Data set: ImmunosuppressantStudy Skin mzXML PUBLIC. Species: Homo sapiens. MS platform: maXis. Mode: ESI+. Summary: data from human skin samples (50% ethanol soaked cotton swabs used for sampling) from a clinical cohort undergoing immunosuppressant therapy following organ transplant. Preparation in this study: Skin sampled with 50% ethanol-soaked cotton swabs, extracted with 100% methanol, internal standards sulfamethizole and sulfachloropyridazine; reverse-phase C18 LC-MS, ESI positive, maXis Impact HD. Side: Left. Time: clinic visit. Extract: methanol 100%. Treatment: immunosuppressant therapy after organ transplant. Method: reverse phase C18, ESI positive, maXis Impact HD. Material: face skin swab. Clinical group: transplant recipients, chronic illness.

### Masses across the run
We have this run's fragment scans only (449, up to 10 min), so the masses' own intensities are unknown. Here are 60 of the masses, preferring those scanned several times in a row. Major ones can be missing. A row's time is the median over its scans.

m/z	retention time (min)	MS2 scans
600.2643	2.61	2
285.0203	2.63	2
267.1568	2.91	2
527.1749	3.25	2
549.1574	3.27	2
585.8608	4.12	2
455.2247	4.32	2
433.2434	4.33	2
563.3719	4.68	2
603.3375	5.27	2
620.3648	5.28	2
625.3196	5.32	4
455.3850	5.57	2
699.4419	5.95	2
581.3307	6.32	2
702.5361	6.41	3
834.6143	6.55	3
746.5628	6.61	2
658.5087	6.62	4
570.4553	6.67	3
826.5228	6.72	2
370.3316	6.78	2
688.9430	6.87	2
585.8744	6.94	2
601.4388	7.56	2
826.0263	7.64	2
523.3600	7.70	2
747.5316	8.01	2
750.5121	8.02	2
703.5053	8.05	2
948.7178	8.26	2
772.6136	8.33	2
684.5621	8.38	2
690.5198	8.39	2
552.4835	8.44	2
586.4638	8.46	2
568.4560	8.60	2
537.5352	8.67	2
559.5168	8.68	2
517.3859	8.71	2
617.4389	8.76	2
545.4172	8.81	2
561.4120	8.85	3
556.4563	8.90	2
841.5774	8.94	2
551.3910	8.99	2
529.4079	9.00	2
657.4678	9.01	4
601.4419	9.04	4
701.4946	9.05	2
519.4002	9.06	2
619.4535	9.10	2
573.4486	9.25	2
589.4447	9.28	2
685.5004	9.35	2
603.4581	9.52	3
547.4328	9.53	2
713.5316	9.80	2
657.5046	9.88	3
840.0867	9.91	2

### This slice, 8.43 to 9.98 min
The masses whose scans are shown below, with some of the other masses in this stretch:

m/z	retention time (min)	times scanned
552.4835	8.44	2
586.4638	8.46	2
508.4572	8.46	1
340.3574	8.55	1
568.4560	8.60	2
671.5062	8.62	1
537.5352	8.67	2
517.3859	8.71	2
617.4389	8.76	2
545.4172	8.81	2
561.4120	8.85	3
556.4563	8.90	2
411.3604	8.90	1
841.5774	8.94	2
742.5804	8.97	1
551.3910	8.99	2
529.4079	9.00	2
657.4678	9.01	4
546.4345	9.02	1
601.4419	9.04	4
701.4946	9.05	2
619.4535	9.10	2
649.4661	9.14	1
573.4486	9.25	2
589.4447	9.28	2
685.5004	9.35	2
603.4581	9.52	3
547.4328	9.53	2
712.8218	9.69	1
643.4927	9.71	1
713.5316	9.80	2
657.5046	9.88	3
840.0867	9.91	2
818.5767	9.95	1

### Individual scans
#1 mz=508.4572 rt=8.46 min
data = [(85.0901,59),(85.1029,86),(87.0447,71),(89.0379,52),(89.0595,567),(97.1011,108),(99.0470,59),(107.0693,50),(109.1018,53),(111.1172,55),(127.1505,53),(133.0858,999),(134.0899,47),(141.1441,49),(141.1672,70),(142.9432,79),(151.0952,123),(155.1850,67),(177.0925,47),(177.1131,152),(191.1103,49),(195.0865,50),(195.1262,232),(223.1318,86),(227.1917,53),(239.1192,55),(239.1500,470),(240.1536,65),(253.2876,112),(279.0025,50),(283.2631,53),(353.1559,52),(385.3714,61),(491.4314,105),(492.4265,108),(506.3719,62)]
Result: Tentatively 2-[2-[2-[2-(2-octadecoxyethoxy)ethoxy]ethoxy]ethoxy]ethanol, CCCCCCCCCCCCCCCCCCOCCOCCOCCOCCOCCO or a related isomer (C28H58O6, [M+NH4]+). Likely class: Organooxygen compounds.
Annotated peaks:
  m/z 87.0447 C4H7O2+
  m/z 89.0379 C7H5+
  m/z 97.1011 C7H13+
  m/z 107.0693 C4H11O3+
  m/z 109.1018 C8H13+
  m/z 111.1172 C8H15+
  m/z 195.0865 C7H15O6+
  m/z 239.1500 C10H23O6+
  m/z 253.2876 C18H37+
  m/z 491.4314 C28H59O6+ loss of NH3
  m/z 492.4265 C27H58NO6+ loss of CH4

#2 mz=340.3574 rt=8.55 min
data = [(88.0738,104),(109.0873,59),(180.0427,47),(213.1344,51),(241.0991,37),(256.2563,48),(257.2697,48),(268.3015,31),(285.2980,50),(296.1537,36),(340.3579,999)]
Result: Ion formula probably C22H46NO+. A better scan would help confirm this.

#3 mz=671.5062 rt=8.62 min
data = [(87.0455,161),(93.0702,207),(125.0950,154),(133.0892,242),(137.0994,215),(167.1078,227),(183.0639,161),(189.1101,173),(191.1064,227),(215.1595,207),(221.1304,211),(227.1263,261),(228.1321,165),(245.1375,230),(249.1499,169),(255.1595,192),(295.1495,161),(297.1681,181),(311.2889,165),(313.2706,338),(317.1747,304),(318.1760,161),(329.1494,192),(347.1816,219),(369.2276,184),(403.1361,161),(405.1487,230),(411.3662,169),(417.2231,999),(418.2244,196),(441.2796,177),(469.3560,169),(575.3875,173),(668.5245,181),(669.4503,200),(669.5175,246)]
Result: By mass alone: 167.1078 C10H15O2+, 93.0702 C7H9+.

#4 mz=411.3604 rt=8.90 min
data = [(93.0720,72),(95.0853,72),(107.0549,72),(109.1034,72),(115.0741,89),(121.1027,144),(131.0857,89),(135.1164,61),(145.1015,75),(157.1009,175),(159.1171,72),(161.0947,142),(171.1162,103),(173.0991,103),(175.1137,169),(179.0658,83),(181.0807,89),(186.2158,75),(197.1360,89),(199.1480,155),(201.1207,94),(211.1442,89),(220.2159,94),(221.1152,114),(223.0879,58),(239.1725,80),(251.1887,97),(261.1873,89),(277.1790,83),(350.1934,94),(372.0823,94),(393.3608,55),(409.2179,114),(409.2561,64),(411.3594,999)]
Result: Ion formula probably C29H47O+. A better scan would help confirm this.

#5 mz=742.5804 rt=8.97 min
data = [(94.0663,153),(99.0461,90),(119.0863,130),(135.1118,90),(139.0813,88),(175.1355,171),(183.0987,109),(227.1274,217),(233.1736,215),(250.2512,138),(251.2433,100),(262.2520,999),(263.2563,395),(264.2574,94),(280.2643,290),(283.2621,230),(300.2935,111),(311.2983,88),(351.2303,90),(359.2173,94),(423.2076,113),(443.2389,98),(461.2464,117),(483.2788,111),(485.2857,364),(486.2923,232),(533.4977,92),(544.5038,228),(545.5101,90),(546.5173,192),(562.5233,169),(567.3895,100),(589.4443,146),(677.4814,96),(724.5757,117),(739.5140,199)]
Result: Probably HexCer 36:2;O3, C42H79NO9, as [M+H]+.
Annotated peaks:
  m/z 119.0863 C9H11+
  m/z 175.1355 C12H17N+•
  m/z 227.1274 C12H19O4+
  m/z 233.1736 C12H25O4+
  m/z 262.2520 C18H32N+
  m/z 280.2643 C18H34NO+
  m/z 351.2303 C24H31O2+
  m/z 546.5173 C40H66+•
  m/z 562.5233 C36H68NO3+ loss of C6H12O6
  m/z 724.5757 C42H78NO8+ loss of H2O

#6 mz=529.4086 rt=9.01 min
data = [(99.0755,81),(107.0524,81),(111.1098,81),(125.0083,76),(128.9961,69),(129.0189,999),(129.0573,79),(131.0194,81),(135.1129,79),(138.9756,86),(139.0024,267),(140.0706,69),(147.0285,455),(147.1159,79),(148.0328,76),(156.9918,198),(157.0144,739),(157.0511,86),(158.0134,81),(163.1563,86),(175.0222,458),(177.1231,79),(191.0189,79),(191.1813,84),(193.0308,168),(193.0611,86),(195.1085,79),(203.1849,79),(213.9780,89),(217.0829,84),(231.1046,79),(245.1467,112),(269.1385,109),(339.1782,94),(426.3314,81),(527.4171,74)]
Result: Ion C30H57O7+, likely [M+H]+ of C30H56O7; structure open. This ion alone may not settle the call.
Annotated peaks:
  m/z 129.0189 C5H5O4+
  m/z 147.0285 C5H7O5+
  m/z 147.1159 C11H15+
  m/z 191.0189 C6H7O7+
  m/z 269.1385 C14H21O5+

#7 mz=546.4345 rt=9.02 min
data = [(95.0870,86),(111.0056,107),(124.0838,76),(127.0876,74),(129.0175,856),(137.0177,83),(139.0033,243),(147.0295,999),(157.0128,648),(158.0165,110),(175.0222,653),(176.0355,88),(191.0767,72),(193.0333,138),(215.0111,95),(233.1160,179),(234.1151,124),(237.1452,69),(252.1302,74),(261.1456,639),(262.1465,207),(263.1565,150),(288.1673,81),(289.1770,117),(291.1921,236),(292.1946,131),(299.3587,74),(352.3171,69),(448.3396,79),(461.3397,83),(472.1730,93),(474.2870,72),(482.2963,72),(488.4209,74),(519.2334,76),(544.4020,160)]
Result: Comes out with scan 6, and together they fit one molecule, C30H56O7, as [M+H]+ there and [M+NH4]+ here. That would make the ion C30H60NO7+.
Annotated peaks:
  m/z 129.0175 C5H5O4+
  m/z 147.0295 C5H7O5+
  m/z 157.0128 C6H5O5+
  m/z 193.0333 C6H9O7+
  m/z 233.1160 C14H17O3+

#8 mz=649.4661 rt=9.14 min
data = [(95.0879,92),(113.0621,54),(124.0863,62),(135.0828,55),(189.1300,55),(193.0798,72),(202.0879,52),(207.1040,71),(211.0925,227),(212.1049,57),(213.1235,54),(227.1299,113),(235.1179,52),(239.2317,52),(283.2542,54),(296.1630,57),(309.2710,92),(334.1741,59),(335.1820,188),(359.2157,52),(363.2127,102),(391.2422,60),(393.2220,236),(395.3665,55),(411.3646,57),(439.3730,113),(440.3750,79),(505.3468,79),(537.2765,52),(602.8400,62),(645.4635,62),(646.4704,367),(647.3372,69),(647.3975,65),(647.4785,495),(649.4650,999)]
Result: By mass alone: 124.0863 C6H10N3+.

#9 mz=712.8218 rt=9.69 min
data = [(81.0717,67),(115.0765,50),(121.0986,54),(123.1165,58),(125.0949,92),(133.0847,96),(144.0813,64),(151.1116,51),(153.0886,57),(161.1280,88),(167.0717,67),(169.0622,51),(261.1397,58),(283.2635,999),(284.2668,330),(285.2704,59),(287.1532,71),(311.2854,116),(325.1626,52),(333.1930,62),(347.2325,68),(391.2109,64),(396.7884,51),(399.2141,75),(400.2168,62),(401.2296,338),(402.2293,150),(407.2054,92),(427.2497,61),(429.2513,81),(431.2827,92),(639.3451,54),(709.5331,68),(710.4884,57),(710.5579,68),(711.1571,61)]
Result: By mass alone: 144.0813 C10H10N+, 123.1165 C9H15+.

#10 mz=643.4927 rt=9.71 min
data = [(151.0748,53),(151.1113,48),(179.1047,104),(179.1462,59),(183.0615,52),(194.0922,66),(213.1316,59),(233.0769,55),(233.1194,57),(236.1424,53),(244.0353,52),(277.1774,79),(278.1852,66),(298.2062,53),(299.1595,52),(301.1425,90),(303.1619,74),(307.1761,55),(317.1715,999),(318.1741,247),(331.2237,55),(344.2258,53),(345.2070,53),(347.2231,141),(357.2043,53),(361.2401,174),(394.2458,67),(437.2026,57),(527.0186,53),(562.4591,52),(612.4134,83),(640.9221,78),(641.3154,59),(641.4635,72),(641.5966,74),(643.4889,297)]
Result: Ion formula probably C38H68NaO6+. This ion alone may not settle the call.
Annotated peaks:
  m/z 151.0748 C9H11O2+
  m/z 151.1113 C10H15O+
  m/z 179.1047 C9H16NaO2+
  m/z 277.1774 C15H26NaO3+
  m/z 317.1715 C17H26NaO4+
  m/z 331.2237 C19H32NaO3+
  m/z 345.2070 C21H29O4+
  m/z 347.2231 C21H31O4+
  m/z 357.2043 C20H30NaO4+
  m/z 643.4889 C38H68NaO6+ (precursor)

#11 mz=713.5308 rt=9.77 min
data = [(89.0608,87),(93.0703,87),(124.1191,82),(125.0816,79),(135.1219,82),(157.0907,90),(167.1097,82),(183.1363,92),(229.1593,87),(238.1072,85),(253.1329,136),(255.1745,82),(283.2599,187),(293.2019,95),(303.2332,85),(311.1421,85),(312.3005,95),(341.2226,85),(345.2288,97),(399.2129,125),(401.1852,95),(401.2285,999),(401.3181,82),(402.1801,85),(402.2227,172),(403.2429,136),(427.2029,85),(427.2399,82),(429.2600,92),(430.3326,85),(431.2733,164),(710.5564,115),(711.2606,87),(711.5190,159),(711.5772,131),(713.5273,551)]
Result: By mass alone: 125.0816 C5H9N4+, 93.0703 C7H9+, 89.0608 C4H9O2+.

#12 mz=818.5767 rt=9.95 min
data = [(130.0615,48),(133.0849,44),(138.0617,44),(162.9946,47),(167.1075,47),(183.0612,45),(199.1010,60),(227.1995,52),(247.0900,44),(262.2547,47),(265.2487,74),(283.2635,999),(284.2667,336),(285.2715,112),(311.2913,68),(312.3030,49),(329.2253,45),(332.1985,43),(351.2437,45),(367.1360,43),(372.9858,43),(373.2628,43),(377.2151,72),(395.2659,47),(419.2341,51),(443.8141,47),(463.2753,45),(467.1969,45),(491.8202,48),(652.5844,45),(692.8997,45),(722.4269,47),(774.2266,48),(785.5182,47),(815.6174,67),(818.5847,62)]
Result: Ion formula probably C47H80NO10+.
Annotated peaks:
  m/z 167.1075 C10H15O2+
  m/z 227.1995 C14H27O2+
  m/z 262.2547 C18H32N+
  m/z 329.2253 C25H29+
  m/z 377.2151 C18H33O8+
  m/z 395.2659 C19H39O8+
  m/z 818.5847 C47H80NO10+ (precursor)

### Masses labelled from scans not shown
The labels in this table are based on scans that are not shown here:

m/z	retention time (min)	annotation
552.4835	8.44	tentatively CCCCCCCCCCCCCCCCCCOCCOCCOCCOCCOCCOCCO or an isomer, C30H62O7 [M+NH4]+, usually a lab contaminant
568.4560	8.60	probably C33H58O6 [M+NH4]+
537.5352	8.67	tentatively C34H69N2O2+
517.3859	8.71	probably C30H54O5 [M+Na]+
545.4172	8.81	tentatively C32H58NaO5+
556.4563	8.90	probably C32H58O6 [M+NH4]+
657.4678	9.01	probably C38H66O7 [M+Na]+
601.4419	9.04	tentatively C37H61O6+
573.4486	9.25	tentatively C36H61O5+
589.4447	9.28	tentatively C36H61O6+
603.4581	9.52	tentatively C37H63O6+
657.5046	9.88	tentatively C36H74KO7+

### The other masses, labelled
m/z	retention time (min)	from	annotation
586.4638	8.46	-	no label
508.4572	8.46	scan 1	tentatively 2-[2-[2-[2-(2-octadecoxyethoxy)ethoxy]ethoxy]ethoxy]ethanol or an isomer, C28H58O6 [M+NH4]+, usually a lab contaminant
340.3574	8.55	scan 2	tentatively C22H46NO+
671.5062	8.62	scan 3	no label
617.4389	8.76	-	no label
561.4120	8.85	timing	probably [M+Na]+ of the molecule that gives 556.4563 (C32H58O6)
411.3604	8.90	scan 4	tentatively C29H47O+
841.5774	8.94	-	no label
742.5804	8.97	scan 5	likely HexCer 36:2;O3, C42H79NO9 [M+H]+
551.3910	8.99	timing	probably [M+Na]+ of the molecule that gives 529.4079 (C30H56O7)
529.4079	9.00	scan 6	probably C30H56O7 [M+H]+
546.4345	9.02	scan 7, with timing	probably [M+NH4]+ of the molecule that gives 529.4079 (C30H56O7)
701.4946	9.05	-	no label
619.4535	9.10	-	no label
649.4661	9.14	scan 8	no label
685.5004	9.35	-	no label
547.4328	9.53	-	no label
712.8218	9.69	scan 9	no label
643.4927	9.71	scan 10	tentatively C38H68NaO6+
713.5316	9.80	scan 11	no label
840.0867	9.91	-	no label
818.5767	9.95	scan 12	tentatively C47H80NO10+

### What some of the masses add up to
- At 8.90 min, 2 masses probably come from one molecule, C32H58O6: 556.4563 [M+NH4]+ and 561.4120 [M+Na]+.
- At 9.00 min, 3 masses probably come from one molecule, C30H56O7: 529.4079 [M+H]+, 551.3910 [M+Na]+ and 546.4345 [M+NH4]+.